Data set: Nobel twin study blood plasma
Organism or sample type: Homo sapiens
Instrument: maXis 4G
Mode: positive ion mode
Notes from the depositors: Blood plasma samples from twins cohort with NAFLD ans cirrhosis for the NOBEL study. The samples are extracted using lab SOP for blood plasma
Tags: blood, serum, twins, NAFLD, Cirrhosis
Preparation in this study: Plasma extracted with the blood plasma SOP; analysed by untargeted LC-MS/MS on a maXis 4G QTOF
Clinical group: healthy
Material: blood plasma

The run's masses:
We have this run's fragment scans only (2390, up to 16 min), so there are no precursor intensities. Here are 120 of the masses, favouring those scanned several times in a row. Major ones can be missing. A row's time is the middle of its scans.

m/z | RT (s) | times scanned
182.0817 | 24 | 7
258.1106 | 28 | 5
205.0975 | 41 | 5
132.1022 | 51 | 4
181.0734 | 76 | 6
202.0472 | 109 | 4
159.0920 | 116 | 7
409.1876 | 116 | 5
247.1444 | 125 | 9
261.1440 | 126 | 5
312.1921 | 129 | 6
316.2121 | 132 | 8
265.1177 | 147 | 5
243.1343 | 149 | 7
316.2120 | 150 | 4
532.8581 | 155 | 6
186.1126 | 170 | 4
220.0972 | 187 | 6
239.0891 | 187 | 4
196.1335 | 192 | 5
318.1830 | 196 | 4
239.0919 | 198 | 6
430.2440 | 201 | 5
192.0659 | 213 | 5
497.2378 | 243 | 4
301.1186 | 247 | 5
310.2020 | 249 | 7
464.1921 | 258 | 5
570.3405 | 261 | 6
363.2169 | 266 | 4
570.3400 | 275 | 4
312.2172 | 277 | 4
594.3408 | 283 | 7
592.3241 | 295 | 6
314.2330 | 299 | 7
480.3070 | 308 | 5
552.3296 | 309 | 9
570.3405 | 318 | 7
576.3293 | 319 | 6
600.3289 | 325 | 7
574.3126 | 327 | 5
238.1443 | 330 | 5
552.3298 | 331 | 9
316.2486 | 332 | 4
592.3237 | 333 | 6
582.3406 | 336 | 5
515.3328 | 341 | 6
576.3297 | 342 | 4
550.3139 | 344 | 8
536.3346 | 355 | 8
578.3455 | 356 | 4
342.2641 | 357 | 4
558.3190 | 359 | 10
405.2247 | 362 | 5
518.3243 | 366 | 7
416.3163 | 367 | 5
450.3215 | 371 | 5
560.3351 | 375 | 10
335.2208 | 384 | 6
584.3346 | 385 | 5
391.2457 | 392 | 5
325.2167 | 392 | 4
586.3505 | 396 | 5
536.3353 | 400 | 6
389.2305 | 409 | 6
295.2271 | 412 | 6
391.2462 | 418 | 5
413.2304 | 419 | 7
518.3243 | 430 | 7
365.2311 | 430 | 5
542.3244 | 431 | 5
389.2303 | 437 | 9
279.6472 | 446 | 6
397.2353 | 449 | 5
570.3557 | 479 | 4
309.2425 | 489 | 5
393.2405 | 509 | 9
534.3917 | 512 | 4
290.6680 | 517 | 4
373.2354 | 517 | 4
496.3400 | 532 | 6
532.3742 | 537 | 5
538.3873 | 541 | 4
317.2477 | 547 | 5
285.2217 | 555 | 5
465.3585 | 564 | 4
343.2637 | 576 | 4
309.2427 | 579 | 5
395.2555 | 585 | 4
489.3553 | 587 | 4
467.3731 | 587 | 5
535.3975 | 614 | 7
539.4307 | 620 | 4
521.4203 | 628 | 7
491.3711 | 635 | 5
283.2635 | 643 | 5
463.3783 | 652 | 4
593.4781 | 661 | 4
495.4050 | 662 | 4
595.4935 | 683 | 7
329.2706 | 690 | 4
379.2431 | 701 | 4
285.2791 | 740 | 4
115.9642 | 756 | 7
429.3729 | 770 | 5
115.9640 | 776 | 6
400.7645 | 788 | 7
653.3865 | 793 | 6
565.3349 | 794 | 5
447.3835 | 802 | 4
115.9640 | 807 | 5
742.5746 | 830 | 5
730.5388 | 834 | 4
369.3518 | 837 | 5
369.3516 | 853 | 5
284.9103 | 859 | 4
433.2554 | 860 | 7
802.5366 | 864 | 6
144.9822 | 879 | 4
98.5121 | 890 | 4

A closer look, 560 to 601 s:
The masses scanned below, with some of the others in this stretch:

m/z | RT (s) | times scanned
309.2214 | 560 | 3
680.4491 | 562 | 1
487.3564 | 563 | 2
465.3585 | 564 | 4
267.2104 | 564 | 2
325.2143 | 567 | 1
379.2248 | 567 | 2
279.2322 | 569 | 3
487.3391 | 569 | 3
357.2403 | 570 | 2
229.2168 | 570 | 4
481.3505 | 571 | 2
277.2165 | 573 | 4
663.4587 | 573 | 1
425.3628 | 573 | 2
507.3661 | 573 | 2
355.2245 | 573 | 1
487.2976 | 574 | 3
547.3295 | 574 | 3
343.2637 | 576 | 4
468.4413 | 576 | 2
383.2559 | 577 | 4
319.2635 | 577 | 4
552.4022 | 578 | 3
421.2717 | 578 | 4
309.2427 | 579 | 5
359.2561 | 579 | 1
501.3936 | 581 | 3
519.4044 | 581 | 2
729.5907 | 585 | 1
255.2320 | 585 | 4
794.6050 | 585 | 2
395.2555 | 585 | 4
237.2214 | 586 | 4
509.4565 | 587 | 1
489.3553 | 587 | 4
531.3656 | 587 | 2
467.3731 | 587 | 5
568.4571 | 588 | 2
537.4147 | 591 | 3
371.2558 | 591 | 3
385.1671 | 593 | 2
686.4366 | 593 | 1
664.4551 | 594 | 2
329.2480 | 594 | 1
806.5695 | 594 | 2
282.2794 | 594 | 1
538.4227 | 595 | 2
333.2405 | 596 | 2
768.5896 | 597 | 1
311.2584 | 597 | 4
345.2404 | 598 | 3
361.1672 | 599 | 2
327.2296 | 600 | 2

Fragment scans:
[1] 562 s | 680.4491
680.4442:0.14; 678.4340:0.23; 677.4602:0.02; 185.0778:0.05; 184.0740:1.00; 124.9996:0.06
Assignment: Ion formula C34H67NO10P+; adduct and structure open. Estimated probability 0.99.
Peak formulas, by exact mass:
- 680.4442: C34H67NO10P+ (precursor)
- 124.9996: C2H6O4P+

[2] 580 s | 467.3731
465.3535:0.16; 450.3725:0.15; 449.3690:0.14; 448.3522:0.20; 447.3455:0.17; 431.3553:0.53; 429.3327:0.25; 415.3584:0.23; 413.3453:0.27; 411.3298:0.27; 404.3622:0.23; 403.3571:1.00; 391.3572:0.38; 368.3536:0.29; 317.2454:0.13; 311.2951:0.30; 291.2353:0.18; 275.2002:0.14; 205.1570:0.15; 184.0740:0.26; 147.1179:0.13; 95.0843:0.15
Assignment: Best ion formula, uncertain: C28H51O5+.

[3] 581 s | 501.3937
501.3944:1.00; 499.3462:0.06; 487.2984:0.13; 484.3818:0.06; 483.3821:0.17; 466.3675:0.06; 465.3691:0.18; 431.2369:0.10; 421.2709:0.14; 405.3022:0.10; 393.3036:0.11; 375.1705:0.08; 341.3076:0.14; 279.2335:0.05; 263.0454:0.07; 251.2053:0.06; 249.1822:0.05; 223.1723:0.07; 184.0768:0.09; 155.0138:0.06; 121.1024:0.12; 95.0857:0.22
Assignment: Mass differences fit H2O to 483.3821. Small ions: 95.0857 C7H11+.

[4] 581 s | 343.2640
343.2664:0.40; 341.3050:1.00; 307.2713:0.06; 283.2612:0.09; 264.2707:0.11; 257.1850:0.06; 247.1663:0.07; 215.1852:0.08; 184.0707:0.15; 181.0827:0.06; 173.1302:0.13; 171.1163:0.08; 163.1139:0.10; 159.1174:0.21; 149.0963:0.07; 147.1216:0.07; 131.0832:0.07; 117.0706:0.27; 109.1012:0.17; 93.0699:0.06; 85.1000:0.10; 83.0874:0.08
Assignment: Ion formula C23H35O2+; adduct and structure open. This scan alone may not settle the call. Much of the strong signal is not assigned to this ion.

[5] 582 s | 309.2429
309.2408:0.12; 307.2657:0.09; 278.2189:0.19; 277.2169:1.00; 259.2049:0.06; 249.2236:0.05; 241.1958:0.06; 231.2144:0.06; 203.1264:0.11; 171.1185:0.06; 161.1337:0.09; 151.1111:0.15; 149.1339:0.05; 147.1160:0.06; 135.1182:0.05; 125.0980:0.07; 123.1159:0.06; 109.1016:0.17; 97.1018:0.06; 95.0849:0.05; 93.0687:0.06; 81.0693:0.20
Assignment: Ion formula C19H33O3+; adduct and structure open. This scan alone may not settle the call. Estimated probability 0.95.
Peak formulas, by exact mass:
- 309.2408: C19H33O3+ (precursor)
- 277.2169: C18H29O2+ (loss of CH4O)
- 259.2049: C18H27O+
- 241.1958: C18H25+
- 151.1111: C10H15O+
- 147.1160: C11H15+
- 123.1159: C9H15+
- 109.1016: C8H13+
- 97.1018: C7H13+
- 95.0849: C7H11+
- 81.0693: C6H9+

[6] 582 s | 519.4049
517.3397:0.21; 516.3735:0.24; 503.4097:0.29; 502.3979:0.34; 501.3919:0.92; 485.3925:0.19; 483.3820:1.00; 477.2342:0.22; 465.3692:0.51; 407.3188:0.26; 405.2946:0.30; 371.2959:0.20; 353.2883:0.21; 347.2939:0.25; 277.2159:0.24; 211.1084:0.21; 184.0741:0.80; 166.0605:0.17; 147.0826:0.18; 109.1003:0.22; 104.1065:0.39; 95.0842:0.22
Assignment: Small ions: 166.0605 C7H8N3O2+, 104.1065 C5H14NO+. Often a marker: 104.1065 (choline); isomers are possible.

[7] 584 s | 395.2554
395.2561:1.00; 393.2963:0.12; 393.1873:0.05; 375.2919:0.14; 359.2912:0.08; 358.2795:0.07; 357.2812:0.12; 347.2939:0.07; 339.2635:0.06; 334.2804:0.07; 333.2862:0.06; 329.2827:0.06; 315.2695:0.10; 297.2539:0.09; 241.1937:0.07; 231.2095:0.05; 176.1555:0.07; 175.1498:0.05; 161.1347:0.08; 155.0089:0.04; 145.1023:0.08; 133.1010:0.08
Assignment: Small ions: 133.1010 C10H13+.

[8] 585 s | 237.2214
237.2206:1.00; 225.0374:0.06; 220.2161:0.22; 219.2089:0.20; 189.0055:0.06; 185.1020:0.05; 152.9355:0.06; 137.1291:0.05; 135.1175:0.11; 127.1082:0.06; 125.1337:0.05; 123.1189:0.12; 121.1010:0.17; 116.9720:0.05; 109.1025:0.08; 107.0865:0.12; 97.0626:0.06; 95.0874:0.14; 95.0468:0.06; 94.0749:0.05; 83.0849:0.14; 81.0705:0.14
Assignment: Ion formula C16H29O+; adduct and structure open.

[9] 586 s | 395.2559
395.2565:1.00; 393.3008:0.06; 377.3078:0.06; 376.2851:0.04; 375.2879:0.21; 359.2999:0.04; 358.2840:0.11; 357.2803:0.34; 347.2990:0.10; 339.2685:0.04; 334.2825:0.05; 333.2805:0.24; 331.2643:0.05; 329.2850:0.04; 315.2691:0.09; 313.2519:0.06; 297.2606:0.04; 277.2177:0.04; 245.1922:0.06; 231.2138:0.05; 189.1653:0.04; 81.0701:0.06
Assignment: Small ions: 81.0701 C6H9+.

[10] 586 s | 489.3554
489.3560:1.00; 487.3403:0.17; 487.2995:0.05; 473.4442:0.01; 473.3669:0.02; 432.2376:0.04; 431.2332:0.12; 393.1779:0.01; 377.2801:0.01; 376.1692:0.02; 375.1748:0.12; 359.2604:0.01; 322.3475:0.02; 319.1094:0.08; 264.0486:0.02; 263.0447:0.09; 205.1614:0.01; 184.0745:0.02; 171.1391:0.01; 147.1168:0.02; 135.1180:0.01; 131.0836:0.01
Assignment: Best ion formula, uncertain: C30H49O5+. This scan alone may not settle the call.

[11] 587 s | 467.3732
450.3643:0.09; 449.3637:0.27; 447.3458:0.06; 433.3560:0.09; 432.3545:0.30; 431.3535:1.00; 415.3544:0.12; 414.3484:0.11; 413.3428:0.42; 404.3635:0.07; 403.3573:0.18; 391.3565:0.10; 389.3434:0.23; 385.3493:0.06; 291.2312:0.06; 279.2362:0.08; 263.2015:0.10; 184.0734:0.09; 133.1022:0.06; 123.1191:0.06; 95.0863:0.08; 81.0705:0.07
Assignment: Best ion formula, uncertain: C28H51O5+. Estimated probability 0.85.
Peak formulas, by exact mass:
- 449.3637: C28H49O4+ (loss of H2O)
- 431.3535: C28H47O3+ (loss of 2 H2O)
- 413.3428: C28H45O2+ (loss of 3 H2O)
- 403.3573: C27H47O2+ (loss of CH2O2 + H2O)
- 391.3565: C26H47O2+ (loss of C2H4O3)
- 291.2312: C19H31O2+
- 263.2015: C17H27O2+
- 133.1022: C10H13+
- 95.0863: C7H11+
- 81.0705: C6H9+

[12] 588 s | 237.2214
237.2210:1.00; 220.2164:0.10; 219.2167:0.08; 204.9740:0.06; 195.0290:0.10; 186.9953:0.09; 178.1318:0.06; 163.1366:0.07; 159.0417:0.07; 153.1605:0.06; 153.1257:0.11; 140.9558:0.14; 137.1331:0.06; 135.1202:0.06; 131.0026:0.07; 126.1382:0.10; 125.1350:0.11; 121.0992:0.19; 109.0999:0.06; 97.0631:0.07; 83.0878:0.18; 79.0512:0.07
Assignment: Best ion formula, uncertain: C16H29O+.

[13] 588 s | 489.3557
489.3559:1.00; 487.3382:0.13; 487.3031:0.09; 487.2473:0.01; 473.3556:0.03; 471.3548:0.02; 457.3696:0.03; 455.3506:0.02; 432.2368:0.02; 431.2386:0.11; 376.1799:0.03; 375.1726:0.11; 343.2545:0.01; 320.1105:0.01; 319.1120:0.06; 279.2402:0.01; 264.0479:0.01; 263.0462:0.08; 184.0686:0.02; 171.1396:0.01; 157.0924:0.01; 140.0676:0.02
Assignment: Best ion formula, uncertain: C28H50NaO5+. The call may need more than this one scan.

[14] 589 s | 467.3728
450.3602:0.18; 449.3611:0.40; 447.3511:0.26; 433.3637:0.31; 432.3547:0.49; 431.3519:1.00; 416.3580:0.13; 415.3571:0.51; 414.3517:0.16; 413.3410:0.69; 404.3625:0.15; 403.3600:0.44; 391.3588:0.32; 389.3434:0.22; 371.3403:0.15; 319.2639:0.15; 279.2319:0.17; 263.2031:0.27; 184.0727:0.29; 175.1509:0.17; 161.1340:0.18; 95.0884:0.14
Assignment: Best ion formula, uncertain: C28H51O5+.

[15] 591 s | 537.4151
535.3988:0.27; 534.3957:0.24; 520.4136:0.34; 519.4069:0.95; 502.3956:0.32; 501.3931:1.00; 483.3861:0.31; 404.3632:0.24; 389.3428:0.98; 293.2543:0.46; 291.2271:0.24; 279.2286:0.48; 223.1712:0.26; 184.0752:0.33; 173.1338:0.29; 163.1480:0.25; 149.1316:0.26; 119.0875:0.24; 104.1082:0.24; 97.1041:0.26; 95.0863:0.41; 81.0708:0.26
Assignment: Mass differences fit 2 H2O to 501.3931. Small ions: 163.1480 C12H19+.

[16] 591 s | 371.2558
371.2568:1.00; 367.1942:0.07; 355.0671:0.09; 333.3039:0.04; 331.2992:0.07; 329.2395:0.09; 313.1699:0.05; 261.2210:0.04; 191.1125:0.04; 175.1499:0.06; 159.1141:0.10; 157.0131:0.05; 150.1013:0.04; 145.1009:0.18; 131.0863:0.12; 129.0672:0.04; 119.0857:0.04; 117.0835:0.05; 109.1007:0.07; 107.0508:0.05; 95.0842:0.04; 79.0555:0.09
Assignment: Best ion formula, uncertain: C22H36NaO3+.

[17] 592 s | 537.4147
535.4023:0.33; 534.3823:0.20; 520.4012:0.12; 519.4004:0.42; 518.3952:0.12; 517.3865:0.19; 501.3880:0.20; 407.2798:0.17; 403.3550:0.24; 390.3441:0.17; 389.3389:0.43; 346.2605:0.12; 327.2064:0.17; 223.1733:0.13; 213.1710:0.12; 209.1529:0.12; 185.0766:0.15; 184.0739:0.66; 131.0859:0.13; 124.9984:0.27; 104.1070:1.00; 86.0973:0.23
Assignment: Small ions: 131.0859 C10H11+, 104.1070 C5H14NO+. Often a marker: 104.1070 (choline); isomers are possible.

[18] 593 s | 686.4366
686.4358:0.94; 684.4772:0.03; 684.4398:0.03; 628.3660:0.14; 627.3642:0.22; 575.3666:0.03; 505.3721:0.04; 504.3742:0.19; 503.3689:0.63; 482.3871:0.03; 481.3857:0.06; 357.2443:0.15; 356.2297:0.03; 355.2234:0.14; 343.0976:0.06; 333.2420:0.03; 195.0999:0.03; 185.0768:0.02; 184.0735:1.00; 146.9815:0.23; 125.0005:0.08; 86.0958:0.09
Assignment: Ion formula C34H66NNaO9P+; adduct and structure open. Estimated probability 0.97. Likely class: Glycerophospholipids.
Peak formulas, by exact mass:
- 686.4358: C34H66NNaO9P+ (precursor)
- 627.3642: C31H57NaO9P+ (loss of C3H9N)
- 503.3689: C29H52NaO5+
- 481.3857: C27H54NaO5+
- 146.9815: C2H5NaO4P+
- 86.0958: C5H12N+

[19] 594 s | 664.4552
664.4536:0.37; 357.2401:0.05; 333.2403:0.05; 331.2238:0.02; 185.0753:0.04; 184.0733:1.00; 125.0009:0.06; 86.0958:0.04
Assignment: Likely the lipid PC 26:1;O (C34H66NO9P, [M+H]+). Estimated probability 0.75.
Peak formulas, by exact mass:
- 664.4536: C34H67NO9P+ (precursor)
- 357.2401: C16H38O6P+

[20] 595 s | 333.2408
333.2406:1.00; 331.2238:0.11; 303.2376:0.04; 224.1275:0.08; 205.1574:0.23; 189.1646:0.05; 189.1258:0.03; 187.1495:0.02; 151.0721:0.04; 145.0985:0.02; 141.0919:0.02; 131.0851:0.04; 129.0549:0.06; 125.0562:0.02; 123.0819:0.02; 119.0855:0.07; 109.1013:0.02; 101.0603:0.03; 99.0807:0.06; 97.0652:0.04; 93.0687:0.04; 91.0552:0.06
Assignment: Ion formula C19H34NaO3+; adduct and structure open. Another ion of the same compound would help confirm this.

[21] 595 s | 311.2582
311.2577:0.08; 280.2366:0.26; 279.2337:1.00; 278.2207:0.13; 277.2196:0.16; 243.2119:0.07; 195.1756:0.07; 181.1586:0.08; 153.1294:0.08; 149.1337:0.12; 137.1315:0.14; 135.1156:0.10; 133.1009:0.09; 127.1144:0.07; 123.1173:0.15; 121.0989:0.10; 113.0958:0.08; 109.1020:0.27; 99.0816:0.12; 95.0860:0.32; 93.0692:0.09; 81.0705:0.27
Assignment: Ion C19H35O3+, likely [M+H]+ of C19H34O3; structure open.

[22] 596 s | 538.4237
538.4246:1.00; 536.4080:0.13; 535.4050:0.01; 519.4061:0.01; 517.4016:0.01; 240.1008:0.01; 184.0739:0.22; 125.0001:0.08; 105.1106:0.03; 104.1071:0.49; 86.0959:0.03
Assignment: A weak lead: LPC O-20:0, C28H60NO6P, [M+H]+. Estimated probability 0.68.
Peak formulas, by exact mass:
- 538.4246: C28H61NO6P+ (precursor)
- 125.0001: C2H6O4P+
- 104.1071: C5H14NO+
- 86.0959: C5H12N+

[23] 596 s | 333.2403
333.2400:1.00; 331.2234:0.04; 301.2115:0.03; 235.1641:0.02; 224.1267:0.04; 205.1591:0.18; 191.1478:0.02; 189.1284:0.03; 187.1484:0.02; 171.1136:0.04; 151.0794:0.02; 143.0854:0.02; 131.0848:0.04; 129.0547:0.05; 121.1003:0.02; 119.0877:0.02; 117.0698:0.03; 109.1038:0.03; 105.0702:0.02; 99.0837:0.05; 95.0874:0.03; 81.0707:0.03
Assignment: Elutes with scan 21, and together they fit one molecule, C19H34O3, as [M+H]+ there and [M+Na]+ here. So this ion is probably C19H34NaO3+.
Peak formulas, by exact mass:
- 333.2400: C19H34NaO3+ (precursor)
- 205.1591: C14H21O+
- 143.0854: C11H11+
- 131.0848: C10H11+
- 129.0547: C6H9O3+
- 121.1003: C9H13+
- 117.0698: C9H9+
- 105.0702: C8H9+
- 81.0707: C6H9+

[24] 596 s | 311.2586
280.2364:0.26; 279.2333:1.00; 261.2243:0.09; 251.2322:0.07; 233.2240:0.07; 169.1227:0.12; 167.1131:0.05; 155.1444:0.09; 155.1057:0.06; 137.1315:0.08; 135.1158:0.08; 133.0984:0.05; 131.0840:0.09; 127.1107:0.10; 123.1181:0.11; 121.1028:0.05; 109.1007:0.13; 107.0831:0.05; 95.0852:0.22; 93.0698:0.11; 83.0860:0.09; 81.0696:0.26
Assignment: Ion C19H35O3+, likely [M+H]+ of C19H34O3; structure open.

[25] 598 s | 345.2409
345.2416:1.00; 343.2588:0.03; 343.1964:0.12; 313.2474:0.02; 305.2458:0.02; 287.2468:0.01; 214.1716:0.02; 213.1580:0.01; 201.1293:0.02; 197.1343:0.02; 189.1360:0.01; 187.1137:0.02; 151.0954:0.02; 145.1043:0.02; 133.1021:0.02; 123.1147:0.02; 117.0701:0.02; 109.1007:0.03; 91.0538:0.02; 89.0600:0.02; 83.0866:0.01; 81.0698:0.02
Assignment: Best ion formula, uncertain: C20H34NaO3+. Another ion of the same compound would help confirm this.

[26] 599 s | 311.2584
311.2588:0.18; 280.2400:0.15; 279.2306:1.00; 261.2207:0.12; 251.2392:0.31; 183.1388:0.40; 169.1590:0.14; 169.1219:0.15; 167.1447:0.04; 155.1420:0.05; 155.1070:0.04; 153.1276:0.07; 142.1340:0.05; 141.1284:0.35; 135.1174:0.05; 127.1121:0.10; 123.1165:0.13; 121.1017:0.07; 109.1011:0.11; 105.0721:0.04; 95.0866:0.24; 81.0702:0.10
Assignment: Ion formula C19H35O3+; adduct and structure open.

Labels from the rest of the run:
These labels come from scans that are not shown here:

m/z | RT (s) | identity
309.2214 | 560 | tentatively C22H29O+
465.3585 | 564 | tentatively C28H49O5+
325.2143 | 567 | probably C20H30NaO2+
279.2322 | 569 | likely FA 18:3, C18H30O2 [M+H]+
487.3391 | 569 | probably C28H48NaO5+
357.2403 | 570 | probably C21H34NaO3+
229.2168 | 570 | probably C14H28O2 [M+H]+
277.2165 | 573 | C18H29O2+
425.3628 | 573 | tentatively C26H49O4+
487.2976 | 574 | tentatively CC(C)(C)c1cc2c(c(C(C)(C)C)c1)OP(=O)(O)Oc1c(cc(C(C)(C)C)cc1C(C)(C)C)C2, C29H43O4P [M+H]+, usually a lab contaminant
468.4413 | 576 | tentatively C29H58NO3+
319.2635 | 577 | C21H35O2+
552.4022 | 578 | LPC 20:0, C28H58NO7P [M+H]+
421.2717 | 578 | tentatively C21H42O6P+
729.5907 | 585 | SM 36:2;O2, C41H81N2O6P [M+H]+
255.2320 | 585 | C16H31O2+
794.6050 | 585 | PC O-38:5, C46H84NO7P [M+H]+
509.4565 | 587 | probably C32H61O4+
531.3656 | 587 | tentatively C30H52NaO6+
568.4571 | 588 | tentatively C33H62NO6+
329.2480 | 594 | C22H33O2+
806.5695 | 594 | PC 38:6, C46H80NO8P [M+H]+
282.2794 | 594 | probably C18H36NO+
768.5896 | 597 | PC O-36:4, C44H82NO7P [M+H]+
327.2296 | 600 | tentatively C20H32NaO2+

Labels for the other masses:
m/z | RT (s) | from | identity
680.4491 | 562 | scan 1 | C34H67NO10P+
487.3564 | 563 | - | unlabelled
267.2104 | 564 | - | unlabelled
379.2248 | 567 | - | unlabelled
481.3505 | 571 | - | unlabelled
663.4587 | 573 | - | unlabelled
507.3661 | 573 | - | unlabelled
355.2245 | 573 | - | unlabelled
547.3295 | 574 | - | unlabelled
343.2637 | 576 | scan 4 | probably C23H35O2+ (the spectrum may be mixed)
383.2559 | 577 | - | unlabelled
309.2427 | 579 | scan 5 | probably C19H33O3+
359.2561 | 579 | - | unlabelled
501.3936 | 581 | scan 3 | unlabelled
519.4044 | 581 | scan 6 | unlabelled
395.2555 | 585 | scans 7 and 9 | unlabelled
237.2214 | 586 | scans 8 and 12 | probably C16H29O+
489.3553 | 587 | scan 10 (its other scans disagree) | tentatively C30H49O5+
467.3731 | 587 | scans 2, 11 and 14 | tentatively C28H51O5+
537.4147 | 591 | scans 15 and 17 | unlabelled
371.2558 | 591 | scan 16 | tentatively C22H36NaO3+
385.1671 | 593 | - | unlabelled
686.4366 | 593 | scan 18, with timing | probably [M+Na]+ of the molecule that gives 664.4551 (likely PC 26:1;O)
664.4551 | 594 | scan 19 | likely PC 26:1;O, C34H66NO9P [M+H]+
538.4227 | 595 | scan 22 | tentatively LPC O-20:0, C28H60NO6P [M+H]+
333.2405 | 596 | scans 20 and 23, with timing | probably [M+Na]+ of the molecule that gives 311.2584 (C19H34O3)
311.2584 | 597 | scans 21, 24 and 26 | probably C19H34O3 [M+H]+
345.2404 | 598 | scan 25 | tentatively C20H34NaO3+
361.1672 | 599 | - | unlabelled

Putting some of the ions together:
- At 594 s, 2 masses probably come from one molecule, likely PC 26:1;O (C34H66NO9P): 664.4551 [M+H]+ and 686.4366 [M+Na]+.
- At 597 s, 2 masses probably come from one molecule, C19H34O3: 311.2584 [M+H]+ and 333.2405 [M+Na]+.